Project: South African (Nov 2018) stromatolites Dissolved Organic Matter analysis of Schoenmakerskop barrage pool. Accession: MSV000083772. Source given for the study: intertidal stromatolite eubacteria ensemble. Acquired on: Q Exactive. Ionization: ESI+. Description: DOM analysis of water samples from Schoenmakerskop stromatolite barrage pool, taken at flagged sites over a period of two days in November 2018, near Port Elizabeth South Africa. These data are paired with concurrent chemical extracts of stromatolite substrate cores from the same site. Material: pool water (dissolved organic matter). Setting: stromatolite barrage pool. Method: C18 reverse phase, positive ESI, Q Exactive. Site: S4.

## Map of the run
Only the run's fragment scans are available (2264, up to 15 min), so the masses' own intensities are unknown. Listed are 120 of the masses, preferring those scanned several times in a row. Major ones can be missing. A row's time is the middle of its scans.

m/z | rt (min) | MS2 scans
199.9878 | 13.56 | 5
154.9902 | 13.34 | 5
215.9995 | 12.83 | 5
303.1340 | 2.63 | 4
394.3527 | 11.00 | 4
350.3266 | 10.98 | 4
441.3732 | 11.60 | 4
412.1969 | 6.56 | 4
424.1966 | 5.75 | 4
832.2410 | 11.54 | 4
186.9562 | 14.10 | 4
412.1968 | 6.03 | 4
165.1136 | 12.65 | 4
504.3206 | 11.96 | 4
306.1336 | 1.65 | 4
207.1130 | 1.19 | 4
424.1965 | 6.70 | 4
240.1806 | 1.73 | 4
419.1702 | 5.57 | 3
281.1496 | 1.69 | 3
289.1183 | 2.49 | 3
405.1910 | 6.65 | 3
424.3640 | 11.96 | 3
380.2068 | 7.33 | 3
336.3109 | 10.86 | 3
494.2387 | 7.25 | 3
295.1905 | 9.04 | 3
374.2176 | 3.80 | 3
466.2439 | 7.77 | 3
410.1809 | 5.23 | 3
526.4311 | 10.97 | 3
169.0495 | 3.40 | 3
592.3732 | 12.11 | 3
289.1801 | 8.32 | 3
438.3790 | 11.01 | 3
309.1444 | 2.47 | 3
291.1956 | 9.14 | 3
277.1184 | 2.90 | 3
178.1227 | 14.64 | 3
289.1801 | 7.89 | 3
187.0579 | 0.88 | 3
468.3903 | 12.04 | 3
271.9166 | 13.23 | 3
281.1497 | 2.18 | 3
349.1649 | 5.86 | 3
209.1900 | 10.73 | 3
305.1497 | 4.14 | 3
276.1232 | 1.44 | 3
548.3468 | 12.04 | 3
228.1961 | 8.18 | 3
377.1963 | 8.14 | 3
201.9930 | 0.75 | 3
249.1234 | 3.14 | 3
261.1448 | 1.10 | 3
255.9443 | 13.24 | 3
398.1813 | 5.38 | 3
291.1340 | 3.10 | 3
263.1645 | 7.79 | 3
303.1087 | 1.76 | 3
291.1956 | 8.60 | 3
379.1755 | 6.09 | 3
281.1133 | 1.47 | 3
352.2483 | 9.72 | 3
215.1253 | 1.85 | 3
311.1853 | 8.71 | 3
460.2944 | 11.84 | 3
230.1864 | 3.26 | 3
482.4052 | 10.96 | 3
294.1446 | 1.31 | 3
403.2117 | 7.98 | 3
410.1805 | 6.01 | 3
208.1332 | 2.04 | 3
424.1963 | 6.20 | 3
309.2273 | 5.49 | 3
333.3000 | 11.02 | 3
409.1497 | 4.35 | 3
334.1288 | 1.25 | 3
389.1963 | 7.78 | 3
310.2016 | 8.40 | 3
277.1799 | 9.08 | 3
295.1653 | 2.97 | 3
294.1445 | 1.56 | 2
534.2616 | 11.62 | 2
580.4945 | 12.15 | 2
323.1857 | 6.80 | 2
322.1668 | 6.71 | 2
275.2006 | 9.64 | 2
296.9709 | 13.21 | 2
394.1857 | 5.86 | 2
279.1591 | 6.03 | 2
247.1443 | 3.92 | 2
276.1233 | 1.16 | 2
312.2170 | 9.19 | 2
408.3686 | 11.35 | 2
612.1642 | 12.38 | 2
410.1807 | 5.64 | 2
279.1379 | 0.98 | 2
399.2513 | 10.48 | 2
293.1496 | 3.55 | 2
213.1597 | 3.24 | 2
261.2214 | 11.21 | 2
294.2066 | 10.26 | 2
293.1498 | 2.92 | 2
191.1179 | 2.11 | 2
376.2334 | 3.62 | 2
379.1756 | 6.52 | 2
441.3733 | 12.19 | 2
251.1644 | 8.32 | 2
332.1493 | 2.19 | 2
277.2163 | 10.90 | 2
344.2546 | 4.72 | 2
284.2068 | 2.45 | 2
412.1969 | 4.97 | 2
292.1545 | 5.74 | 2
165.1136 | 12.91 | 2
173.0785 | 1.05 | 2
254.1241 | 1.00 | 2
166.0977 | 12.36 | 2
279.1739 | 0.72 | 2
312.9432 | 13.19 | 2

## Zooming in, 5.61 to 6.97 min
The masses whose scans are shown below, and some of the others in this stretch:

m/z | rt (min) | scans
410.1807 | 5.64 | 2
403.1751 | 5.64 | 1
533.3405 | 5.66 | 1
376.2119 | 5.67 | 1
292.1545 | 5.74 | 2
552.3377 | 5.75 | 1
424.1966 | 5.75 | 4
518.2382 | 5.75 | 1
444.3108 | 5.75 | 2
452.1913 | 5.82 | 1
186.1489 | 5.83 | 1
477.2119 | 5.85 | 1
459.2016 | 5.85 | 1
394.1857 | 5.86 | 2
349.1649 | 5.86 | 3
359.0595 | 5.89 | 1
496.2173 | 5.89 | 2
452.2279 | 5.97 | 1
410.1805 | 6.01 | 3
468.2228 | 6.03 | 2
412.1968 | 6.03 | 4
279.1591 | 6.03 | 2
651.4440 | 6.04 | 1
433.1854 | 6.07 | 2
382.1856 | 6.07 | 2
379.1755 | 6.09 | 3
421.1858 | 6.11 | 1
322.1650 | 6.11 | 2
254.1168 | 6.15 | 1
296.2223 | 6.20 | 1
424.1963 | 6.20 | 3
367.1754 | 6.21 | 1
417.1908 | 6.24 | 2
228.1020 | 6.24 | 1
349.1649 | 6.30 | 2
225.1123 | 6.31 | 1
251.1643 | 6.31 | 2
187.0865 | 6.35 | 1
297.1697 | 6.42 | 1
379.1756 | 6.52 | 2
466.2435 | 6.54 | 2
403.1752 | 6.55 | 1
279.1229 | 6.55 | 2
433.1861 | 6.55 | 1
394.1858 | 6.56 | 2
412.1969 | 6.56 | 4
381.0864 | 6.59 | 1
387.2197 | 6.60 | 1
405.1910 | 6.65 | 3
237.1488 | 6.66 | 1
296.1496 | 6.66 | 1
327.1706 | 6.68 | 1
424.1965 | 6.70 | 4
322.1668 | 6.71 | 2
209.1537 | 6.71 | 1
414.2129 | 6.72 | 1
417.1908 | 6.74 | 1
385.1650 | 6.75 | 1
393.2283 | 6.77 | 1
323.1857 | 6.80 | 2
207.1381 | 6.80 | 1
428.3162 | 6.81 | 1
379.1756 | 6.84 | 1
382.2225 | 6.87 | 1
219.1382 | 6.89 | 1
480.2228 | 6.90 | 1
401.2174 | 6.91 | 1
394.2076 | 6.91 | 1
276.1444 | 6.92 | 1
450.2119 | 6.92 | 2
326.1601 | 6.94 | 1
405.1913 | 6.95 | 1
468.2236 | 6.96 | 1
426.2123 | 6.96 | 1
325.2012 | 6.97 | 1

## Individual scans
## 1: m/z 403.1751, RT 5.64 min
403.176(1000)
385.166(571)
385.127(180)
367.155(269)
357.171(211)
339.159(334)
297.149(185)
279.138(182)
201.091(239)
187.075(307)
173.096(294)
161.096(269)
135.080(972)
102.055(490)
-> Ion C22H27O7+, likely [M+H]+ of C22H26O7; structure open. (p = 0.82).
Peaks:
m/z 135.080 C9H11O+
m/z 161.096 C11H13O+
m/z 173.096 C12H13O+
m/z 187.075 C12H11O2+
m/z 201.091 C13H13O2+
m/z 279.138 C19H19O2+ (loss of C3H8O5)
m/z 297.149 C19H21O3+ (loss of C3H6O4)
m/z 339.159 C21H23O4+ (loss of CH2O2 + H2O)
m/z 367.155 C22H23O5+ (loss of 2 H2O)
m/z 403.176 C22H27O7+ (precursor)

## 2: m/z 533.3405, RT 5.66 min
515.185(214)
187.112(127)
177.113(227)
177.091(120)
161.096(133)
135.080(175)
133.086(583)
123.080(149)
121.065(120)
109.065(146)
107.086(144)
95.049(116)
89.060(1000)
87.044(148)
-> Low-mass fragments fit 135.080 C9H11O+, 133.086 C6H13O3+, 123.080 C8H11O+, 121.065 C8H9O+, 109.065 C7H9O+, 107.086 C8H11+, 95.049 C6H7O+, 89.060 C4H9O2+, 87.044 C4H7O2+. Possible markers: 133.086 (polyethylene glycol unit), 89.060 (polyethylene glycol unit). No formula scored well. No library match.

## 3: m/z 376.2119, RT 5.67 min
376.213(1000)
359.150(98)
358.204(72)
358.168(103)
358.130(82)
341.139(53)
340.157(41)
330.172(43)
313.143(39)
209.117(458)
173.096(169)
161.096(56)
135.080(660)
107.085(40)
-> Ion C21H30NO5+, likely [M+NH4]+ of C21H26O5; structure open. (p = 0.73). Class: Benzene and substituted derivatives.
Peaks:
m/z 107.085 C8H11+
m/z 135.080 C9H11O+
m/z 161.096 C11H13O+
m/z 173.096 C12H13O+
m/z 209.117 C12H17O3+ (loss of C9H13NO2)
m/z 313.143 C19H21O4+
m/z 376.213 C21H30NO5+ (precursor)

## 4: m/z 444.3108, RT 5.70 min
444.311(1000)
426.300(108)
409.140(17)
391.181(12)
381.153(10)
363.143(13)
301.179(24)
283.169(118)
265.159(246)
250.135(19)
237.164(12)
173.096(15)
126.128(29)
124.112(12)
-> Ion C27H42NO4+, likely [M+H]+ of C27H41NO4; structure open. (p = 0.88). Class: Steroids and steroid derivatives.
Peaks:
m/z 124.112 C8H14N+
m/z 126.128 C8H16N+
m/z 173.096 C12H13O+
m/z 237.164 C18H21+
m/z 283.169 C19H23O2+ (loss of C8H19NO2)
m/z 301.179 C19H25O3+ (loss of C8H17NO)
m/z 426.300 C27H40NO3+ (loss of H2O)
m/z 444.311 C27H42NO4+ (precursor)

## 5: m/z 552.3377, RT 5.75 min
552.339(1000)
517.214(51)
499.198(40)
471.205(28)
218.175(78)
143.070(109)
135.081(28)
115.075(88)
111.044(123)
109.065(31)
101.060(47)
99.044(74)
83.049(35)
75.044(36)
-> Ranked ion formulas (unconfirmed): C26H50NO11+ 0.69. If C26H50NO11+: peaks explained: 218.175 C11H24NO3+, 143.070 C7H11O3+, 135.081 C9H11O+, 115.075 C6H11O2+, 111.044 C6H7O2+, 109.065 C7H9O+, 101.060 C5H9O2+, 99.044 C5H7O2+, 83.049 C5H7O+, 75.044 C3H7O2+. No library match.

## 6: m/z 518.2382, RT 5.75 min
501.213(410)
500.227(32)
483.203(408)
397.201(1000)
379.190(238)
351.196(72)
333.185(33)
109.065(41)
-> Ion C27H36NO9+, likely [M+NH4]+ of C27H32O9; structure open. (p = 0.97).
Peaks:
m/z 109.065 C7H9O+
m/z 351.196 C23H27O3+ (loss of C4H9NO6)
m/z 379.190 C24H27O4+ (loss of C3H9NO5)
m/z 397.201 C24H29O5+ (loss of C3H7NO4)
m/z 501.213 C27H33O9+ (loss of NH3)

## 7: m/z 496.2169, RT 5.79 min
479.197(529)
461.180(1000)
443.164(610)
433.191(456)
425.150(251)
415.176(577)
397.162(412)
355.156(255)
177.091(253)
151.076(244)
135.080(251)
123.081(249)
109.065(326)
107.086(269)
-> Ion C24H34NO10+, likely [M+NH4]+ of C24H30O10; structure open. (p = 0.94).
Peaks:
m/z 107.086 C8H11+
m/z 109.065 C7H9O+
m/z 123.081 C8H11O+
m/z 135.080 C9H11O+
m/z 151.076 C9H11O2+
m/z 177.091 C11H13O2+
m/z 415.176 C23H27O7+
m/z 461.180 C24H29O9+ (loss of H2O + NH3)

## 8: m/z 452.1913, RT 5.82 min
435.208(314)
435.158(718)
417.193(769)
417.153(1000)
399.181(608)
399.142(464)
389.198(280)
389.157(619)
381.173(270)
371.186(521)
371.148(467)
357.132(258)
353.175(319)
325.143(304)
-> Composition C22H30NO9+; not identified further. Another ion of the same compound would help confirm this. (p = 0.93).
Peaks:
m/z 325.143 C20H21O4+
m/z 357.132 C20H21O6+
m/z 371.148 C21H23O6+
m/z 417.153 C22H25O8+ (loss of H2O + NH3)

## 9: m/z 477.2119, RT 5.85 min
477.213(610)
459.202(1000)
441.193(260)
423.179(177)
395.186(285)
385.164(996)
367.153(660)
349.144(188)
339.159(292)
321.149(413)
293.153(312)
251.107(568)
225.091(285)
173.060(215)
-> Ion C25H33O9+, likely [M+H]+ of C25H32O9; structure open. (p = 0.89).
Peaks:
m/z 173.060 C11H9O2+
m/z 225.091 C15H13O2+
m/z 251.107 C17H15O2+
m/z 293.153 C20H21O2+ (loss of C5H12O7)
m/z 339.159 C21H23O4+ (loss of C4H10O5)
m/z 349.144 C22H21O4+
m/z 367.153 C22H23O5+
m/z 385.164 C22H25O6+ (loss of C3H8O3)
m/z 395.186 C24H27O5+
m/z 423.179 C25H27O6+ (loss of 3 H2O)
m/z 459.202 C25H31O8+ (loss of H2O)
m/z 477.213 C25H33O9+ (precursor)

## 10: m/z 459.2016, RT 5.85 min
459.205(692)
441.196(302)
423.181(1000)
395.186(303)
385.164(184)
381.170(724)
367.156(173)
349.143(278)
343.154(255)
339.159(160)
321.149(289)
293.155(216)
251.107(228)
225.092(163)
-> Appears at about the same time as scan 9, and together they fit one molecule, C25H32O9, as [M+H]+ there and [M+H-H2O]+ here. Going by this scan only: Precursor loses 2 H2O to 423.181. No formula scored well. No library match.

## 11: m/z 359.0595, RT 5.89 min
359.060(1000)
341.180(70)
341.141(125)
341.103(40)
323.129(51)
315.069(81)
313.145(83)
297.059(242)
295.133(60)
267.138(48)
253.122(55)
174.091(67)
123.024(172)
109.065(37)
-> Tentative composition C18H13ClFN2O3+. A better scan would help confirm this.

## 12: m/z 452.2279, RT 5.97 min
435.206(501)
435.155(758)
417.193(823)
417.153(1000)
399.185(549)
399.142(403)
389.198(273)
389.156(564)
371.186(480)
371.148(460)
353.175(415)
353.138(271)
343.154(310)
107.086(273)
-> Ion C23H34NO8+, likely [M+NH4]+ of C23H30O8; structure open. (p = 0.94).
Peaks:
m/z 107.086 C8H11+
m/z 343.154 C20H23O5+
m/z 353.138 C21H21O5+
m/z 353.175 C22H25O4+
m/z 371.148 C21H23O6+
m/z 371.186 C22H27O5+

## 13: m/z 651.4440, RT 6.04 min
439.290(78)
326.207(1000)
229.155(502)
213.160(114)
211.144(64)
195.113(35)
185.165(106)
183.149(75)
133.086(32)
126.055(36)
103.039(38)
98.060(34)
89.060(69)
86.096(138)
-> Low-mass fragments fit 89.060 C4H9O2+, 86.096 C5H12N+. No formula scored well. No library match.

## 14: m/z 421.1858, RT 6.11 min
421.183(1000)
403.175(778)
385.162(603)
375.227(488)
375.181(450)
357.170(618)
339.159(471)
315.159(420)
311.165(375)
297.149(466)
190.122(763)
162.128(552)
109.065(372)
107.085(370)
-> Ion C22H29O8+, likely [M+H]+ of C22H28O8; structure open. (p = 0.91).
Peaks:
m/z 107.085 C8H11+
m/z 109.065 C7H9O+
m/z 297.149 C19H21O3+ (loss of C3H8O5)
m/z 311.165 C20H23O3+ (loss of C2H6O5)
m/z 315.159 C19H23O4+ (loss of C3H6O4)
m/z 339.159 C21H23O4+
m/z 357.170 C21H25O5+ (loss of CH2O2 + H2O)
m/z 375.181 C21H27O6+ (loss of CH2O2)
m/z 403.175 C22H27O7+ (loss of H2O)
m/z 421.183 C22H29O8+ (precursor)

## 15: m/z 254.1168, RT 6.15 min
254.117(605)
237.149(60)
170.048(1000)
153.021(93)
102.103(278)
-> [M+H]+ of C11H16ClN5; best candidate, uncertain: Proguanil, CC(C)NC(=N)NC(N)=Nc1ccc(Cl)cc1. (p = 0.69).
Peaks:
m/z 102.103 C4H12N3+ (loss of C7H5ClN2)
m/z 153.021 C7H6ClN2+ (loss of C4H11N3)
m/z 170.048 C7H9ClN3+ (loss of C4H8N2)
m/z 254.117 C11H17ClN5+ (precursor)
Candidates for C11H16ClN5 [M+H]+, with the chance of each:
69% Proguanil, CC(C)NC(=N)NC(N)=Nc1ccc(Cl)cc1
31% not listed

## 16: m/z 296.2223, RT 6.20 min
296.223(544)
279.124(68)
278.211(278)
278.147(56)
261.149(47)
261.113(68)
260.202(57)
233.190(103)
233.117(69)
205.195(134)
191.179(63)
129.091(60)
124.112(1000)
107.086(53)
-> Composition C17H30NO3+; not identified further. (p = 0.99).
Peaks:
m/z 107.086 C8H11+ (loss of C9H19NO3)
m/z 124.112 C8H14N+ (loss of C9H16O3)
m/z 129.091 C7H13O2+ (loss of C10H17NO)
m/z 191.179 C14H23+ (loss of C3H7NO3)
m/z 205.195 C15H25+ (loss of C2H5NO3)
m/z 233.190 C16H25O+ (loss of CH5NO2)
m/z 278.211 C17H28NO2+ (loss of H2O)
m/z 296.223 C17H30NO3+ (precursor)
Candidates for C17H29NO3 [M+H]+, with the chance of each:
15% CC(=O)C(C)CCCCC(=O)NC1C2CCC(C2)C1CO
85% not listed

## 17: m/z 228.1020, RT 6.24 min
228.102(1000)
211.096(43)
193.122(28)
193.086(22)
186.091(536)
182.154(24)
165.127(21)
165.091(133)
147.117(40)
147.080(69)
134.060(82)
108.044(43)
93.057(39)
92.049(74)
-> Composition C14H14NO2+; not identified further. (p = 0.99).
Peaks:
m/z 92.049 C6H6N+ (loss of C8H8O2)
m/z 108.044 C6H6NO+ (loss of C8H8O)
m/z 134.060 C8H8NO+ (loss of C6H6O)
m/z 147.080 C10H11O+ (loss of C4H3NO)
m/z 186.091 C12H12NO+ (loss of C2H2O)
m/z 228.102 C14H14NO2+ (precursor)

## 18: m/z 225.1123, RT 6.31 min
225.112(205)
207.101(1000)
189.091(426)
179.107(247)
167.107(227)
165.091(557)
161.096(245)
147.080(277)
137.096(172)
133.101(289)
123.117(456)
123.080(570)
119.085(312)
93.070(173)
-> Composition C12H17O4+; not identified further. (p = 1.00).
Peaks:
m/z 93.070 C7H9+ (loss of C5H8O4)
m/z 119.085 C9H11+ (loss of C3H6O4)
m/z 123.080 C8H11O+ (loss of C4H6O3)
m/z 123.117 C9H15+ (loss of C3H2O4)
m/z 133.101 C10H13+ (loss of C2H4O4)
m/z 137.096 C9H13O+ (loss of C3H4O3)
m/z 147.080 C10H11O+ (loss of C2H6O3)
m/z 161.096 C11H13O+ (loss of CH2O2 + H2O)
m/z 165.091 C10H13O2+ (loss of C2H4O2)
m/z 167.107 C10H15O2+ (loss of C2H2O2)
m/z 179.107 C11H15O2+ (loss of CH2O2)
m/z 189.091 C12H13O2+ (loss of 2 H2O)
m/z 207.101 C12H15O3+ (loss of H2O)
m/z 225.112 C12H17O4+ (precursor)

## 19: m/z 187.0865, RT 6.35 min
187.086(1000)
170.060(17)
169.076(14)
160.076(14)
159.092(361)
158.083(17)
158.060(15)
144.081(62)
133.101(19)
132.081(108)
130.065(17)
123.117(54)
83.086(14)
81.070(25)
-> Ion C11H11N2O+, likely [M+H]+ of C11H10N2O; structure open. (p = 0.93). Class: Indoles and derivatives.
Peaks:
m/z 130.065 C9H8N+ (loss of C2H3NO)
m/z 132.081 C9H10N+ (loss of C2HNO)
m/z 144.081 C10H10N+ (loss of HNCO)
m/z 158.060 C10H8NO+ (loss of CH3N)
m/z 159.092 C10H11N2+ (loss of CO)
m/z 170.060 C11H8NO+ (loss of NH3)
m/z 187.086 C11H11N2O+ (precursor)

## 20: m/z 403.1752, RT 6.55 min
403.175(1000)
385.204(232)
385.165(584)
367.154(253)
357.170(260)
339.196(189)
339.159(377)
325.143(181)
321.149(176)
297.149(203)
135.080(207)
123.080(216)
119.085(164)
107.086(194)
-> Composition C22H27O7+; not identified further. (p = 0.99).
Peaks:
m/z 107.086 C8H11+
m/z 119.085 C9H11+
m/z 123.080 C8H11O+
m/z 135.080 C9H11O+
m/z 297.149 C19H21O3+ (loss of C3H6O4)
m/z 321.149 C21H21O3+
m/z 325.143 C20H21O4+ (loss of C2H6O3)
m/z 339.159 C21H23O4+ (loss of CH2O2 + H2O)
m/z 357.170 C21H25O5+ (loss of CH2O2)
m/z 367.154 C22H23O5+ (loss of 2 H2O)
m/z 385.165 C22H25O6+ (loss of H2O)
m/z 403.175 C22H27O7+ (precursor)

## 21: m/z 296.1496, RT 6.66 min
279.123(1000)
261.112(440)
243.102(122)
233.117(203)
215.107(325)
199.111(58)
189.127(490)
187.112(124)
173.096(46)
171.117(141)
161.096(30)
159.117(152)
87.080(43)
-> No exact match. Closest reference: Ambrosic acid, C=C(C(=O)O)C1CC2(C)C(=O)CCC23OC1CC3C ([M+NH4]+ 282.1700), shifted by +13.9793 (+O -H2). Formula C15H18O5, [M+NH4]+. The scaffold is a hypothesis.
Peaks:
m/z 159.117 C12H15+ (loss of C3H7NO5)
m/z 161.096 C11H13O+ (loss of C4H9NO4)
m/z 173.096 C12H13O+ (loss of C3H9NO4)
m/z 187.112 C13H15O+ (loss of C2H7NO4)
m/z 199.111 C14H15O+
m/z 215.107 C14H15O2+
m/z 233.117 C14H17O3+ (loss of CH5NO2)
m/z 243.102 C15H15O3+ (loss of 2 H2O + NH3)
m/z 261.112 C15H17O4+ (loss of H2O + NH3)
m/z 279.123 C15H19O5+ (loss of NH3)

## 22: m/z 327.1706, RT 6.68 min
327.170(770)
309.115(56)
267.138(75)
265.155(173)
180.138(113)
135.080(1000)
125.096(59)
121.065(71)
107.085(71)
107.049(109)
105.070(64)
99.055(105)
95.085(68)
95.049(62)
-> Ion C19H23N2O3+, likely [M+H]+ of C19H22N2O3; structure open. (p = 0.90).
Peaks:
m/z 95.049 C6H7O+
m/z 95.085 C7H11+
m/z 99.055 C4H7N2O+
m/z 105.070 C8H9+
m/z 107.049 C7H7O+
m/z 107.085 C8H11+
m/z 121.065 C8H9O+
m/z 125.096 C8H13O+
m/z 135.080 C9H11O+ (loss of C10H12N2O2)
m/z 180.138 C11H18NO+ (loss of C8H5NO2)
m/z 267.138 C18H19O2+ (loss of CH4N2O)
m/z 327.170 C19H23N2O3+ (precursor)

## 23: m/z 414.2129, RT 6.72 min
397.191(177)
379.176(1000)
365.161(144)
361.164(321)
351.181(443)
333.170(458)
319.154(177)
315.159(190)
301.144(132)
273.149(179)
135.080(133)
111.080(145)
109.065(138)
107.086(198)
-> Ion C20H32NO8+, likely [M+NH4]+ of C20H28O8; structure open. (p = 0.98).
Peaks:
m/z 107.086 C8H11+
m/z 109.065 C7H9O+
m/z 111.080 C7H11O+
m/z 135.080 C9H11O+
m/z 273.149 C17H21O3+
m/z 301.144 C18H21O4+
m/z 315.159 C19H23O4+
m/z 319.154 C18H23O5+
m/z 333.170 C19H25O5+
m/z 351.181 C19H27O6+ (loss of CH5NO2)
m/z 361.164 C20H25O6+ (loss of 2 H2O + NH3)
m/z 365.161 C19H25O7+
m/z 379.176 C20H27O7+ (loss of H2O + NH3)

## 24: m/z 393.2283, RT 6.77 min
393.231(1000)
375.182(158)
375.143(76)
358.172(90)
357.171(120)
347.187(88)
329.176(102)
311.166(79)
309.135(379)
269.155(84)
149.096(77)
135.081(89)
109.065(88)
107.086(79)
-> Precursor loses C2H6O to 347.187. Low-mass fragments fit 149.096 C10H13O+, 135.081 C9H11O+, 109.065 C7H9O+, 107.086 C8H11+. No formula scored well. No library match.

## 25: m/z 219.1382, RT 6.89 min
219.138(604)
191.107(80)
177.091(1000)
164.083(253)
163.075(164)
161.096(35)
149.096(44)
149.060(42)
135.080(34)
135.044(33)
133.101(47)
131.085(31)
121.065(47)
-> Composition C14H19O2+; not identified further. (p = 0.99).
Peaks:
m/z 121.065 C8H9O+ (loss of C6H10O)
m/z 133.101 C10H13+ (loss of C4H6O2)
m/z 149.060 C9H9O2+ (loss of C5H10)
m/z 149.096 C10H13O+ (loss of C4H6O)
m/z 163.075 C10H11O2+ (loss of C4H8)
m/z 164.083 C10H12O2+•
m/z 177.091 C11H13O2+ (loss of C3H6)
m/z 191.107 C12H15O2+ (loss of C2H4)
m/z 219.138 C14H19O2+ (precursor)
Candidates for C14H18O2 [M+H]+, with the chance of each:
6% 2,2,7,7-tetramethyl-3,6-dihydrofuro[3,2-g][1]benzofuran, CC1(C)Cc2ccc3c(c2O1)OC(C)(C)C3
5% 3,8-dimethyl-2,3,4,7,8,9-hexahydropyrano[2,3-g]chromene, CC1COc2cc3c(cc2C1)OCC(C)C3
4% 2,2-dimethyl-7-(2-methylprop-2-enoxy)-3H-1-benzofuran, C=C(C)COc1cccc2c1OC(C)(C)C2
85% not listed

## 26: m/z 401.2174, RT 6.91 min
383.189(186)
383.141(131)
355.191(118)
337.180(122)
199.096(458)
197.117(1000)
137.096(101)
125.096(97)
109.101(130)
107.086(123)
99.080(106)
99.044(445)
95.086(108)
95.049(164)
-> Tentative composition C20H33O8+. (p = 0.60).
Peaks:
m/z 95.049 C6H7O+
m/z 95.086 C7H11+
m/z 99.044 C5H7O2+
m/z 99.080 C6H11O+
m/z 107.086 C8H11+
m/z 109.101 C8H13+
m/z 125.096 C8H13O+
m/z 137.096 C9H13O+
m/z 197.117 C11H17O3+
m/z 199.096 C10H15O4+

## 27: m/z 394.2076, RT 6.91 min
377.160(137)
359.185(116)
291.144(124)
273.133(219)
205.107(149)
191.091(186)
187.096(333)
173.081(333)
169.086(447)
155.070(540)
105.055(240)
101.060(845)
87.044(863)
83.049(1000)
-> Ion C17H32NO9+, likely [M+NH4]+ of C17H28O9; structure open. (p = 0.99). Class: Carboxylic acids and derivatives.
Peaks:
m/z 83.049 C5H7O+
m/z 87.044 C4H7O2+
m/z 101.060 C5H9O2+
m/z 105.055 C4H9O3+
m/z 155.070 C8H11O3+
m/z 169.086 C9H13O3+
m/z 173.081 C8H13O4+
m/z 187.096 C9H15O4+
m/z 191.091 C8H15O5+
m/z 205.107 C9H17O5+ (loss of C8H15NO4)
m/z 273.133 C13H21O6+ (loss of C4H11NO3)
m/z 291.144 C13H23O7+ (loss of C4H9NO2)
Candidates for C17H28O9 [M+NH4]+, with the chance of each:
9% CCC(O)CC(=O)OC(C)CC(=O)OC(C)CC(=O)OC(C)CC(=O)O (in silico)
3% COC(=O)CC(C)OC(=O)CC(C)OC(=O)CC(C)OC(=O)CC(C)O (in silico)
88% not listed

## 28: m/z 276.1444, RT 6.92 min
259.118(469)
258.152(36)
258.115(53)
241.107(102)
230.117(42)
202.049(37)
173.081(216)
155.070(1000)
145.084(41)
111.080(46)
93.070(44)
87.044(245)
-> Composition C12H22NO6+; not identified further. (p = 1.00).
Peaks:
m/z 87.044 C4H7O2+ (loss of C8H15NO4)
m/z 93.070 C7H9+ (loss of C5H13NO6)
m/z 111.080 C7H11O+ (loss of C5H11NO5)
m/z 155.070 C8H11O3+ (loss of C4H11NO3)
m/z 173.081 C8H13O4+ (loss of C4H9NO2)
m/z 241.107 C12H17O5+ (loss of H2O + NH3)
m/z 259.118 C12H19O6+ (loss of NH3)

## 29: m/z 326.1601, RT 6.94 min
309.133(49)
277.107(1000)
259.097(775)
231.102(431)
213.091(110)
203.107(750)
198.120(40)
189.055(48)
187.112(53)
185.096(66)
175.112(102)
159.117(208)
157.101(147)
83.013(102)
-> Ion C16H24NO6+, likely [M+NH4]+ of C16H20O6; structure open. (p = 0.99).
Peaks:
m/z 83.013 C4H3O2+
m/z 157.101 C12H13+ (loss of C4H11NO6)
m/z 159.117 C12H15+ (loss of C4H9NO6)
m/z 175.112 C12H15O+ (loss of C4H9NO5)
m/z 185.096 C13H13O+
m/z 187.112 C13H15O+ (loss of C3H9NO5)
m/z 203.107 C13H15O2+ (loss of C3H9NO4)
m/z 213.091 C14H13O2+
m/z 231.102 C14H15O3+
m/z 259.097 C15H15O4+
m/z 277.107 C15H17O5+
m/z 309.133 C16H21O6+ (loss of NH3)
Candidates for C16H20O6 [M+NH4]+, with the chance of each:
23% COC1OC(=O)CC2C3CCCC4(C)C(=O)OC(C34)C3OC123
3% COC1OC(=O)C=C2C3CCCC4(C)C(=O)OC(C(O)C21)C34
74% not listed

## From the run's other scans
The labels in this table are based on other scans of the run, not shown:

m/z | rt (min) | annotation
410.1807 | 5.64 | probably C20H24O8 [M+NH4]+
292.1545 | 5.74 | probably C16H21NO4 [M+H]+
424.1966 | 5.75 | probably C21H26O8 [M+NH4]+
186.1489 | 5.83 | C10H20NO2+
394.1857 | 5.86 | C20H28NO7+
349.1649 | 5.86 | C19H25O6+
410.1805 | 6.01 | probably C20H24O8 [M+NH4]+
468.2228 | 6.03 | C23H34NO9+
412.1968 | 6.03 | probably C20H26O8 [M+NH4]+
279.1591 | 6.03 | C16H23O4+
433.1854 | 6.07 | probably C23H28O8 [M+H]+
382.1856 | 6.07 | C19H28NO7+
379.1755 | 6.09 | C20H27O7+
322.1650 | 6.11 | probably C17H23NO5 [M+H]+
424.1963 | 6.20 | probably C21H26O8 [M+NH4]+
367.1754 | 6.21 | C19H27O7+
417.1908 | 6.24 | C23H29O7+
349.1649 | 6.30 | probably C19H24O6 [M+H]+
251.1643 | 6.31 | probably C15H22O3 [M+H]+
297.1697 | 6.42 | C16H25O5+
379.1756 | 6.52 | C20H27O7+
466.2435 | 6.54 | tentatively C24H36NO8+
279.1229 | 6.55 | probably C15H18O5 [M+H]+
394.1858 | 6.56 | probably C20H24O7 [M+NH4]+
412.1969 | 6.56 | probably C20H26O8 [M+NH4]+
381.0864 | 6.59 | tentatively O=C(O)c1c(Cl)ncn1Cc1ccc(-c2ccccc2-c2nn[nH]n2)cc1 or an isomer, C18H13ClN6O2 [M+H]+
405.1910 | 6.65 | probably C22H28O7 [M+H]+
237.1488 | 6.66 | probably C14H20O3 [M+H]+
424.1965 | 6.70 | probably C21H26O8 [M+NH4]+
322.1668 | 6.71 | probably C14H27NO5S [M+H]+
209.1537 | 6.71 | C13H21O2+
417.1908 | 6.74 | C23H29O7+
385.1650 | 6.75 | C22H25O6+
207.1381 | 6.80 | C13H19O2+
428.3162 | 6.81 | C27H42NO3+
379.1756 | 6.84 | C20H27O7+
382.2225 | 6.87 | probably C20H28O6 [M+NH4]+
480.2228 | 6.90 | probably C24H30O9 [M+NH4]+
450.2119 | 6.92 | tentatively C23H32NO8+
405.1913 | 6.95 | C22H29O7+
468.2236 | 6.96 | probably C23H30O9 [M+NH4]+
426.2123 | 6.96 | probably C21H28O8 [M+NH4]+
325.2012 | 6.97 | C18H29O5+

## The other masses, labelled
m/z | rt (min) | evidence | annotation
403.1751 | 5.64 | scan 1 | probably C22H26O7 [M+H]+
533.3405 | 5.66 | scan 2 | unassigned
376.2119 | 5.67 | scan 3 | probably C21H26O5 [M+NH4]+
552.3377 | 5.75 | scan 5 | unassigned
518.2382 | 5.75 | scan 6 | probably C27H32O9 [M+NH4]+
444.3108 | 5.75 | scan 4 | probably C27H41NO4 [M+H]+
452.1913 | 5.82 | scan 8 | probably C22H30NO9+
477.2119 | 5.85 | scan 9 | probably C25H32O9 [M+H]+
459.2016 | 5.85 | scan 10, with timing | probably [M+H-H2O]+ of the molecule that gives 477.2119 (C25H32O9)
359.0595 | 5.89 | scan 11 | tentatively C18H13ClFN2O3+
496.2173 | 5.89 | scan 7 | probably C24H30O10 [M+NH4]+
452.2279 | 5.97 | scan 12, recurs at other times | probably C23H30O8 [M+NH4]+ (perhaps background, or a peak's tail)
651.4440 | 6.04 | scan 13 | unassigned
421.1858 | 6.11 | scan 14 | probably C22H28O8 [M+H]+
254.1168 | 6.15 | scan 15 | tentatively Proguanil, C11H16ClN5 [M+H]+
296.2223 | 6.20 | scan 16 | C17H30NO3+
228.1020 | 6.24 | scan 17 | C14H14NO2+
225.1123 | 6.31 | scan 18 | C12H17O4+
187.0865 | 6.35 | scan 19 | probably C11H10N2O [M+H]+
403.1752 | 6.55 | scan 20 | C22H27O7+
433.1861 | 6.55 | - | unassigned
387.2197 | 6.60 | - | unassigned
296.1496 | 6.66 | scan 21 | probably C15H18O5 [M+NH4]+
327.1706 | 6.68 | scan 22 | probably C19H22N2O3 [M+H]+
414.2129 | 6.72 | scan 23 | probably C20H28O8 [M+NH4]+
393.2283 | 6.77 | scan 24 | unassigned
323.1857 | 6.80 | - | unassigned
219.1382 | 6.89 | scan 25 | C14H19O2+
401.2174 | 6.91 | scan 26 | tentatively C20H33O8+
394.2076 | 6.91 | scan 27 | probably C17H28O9 [M+NH4]+
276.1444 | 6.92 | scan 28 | C12H22NO6+
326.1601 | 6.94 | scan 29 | probably C16H20O6 [M+NH4]+

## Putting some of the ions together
- At 5.85 min, 2 masses probably come from one molecule, C25H32O9: 477.2119 [M+H]+ and 459.2016 [M+H-H2O]+.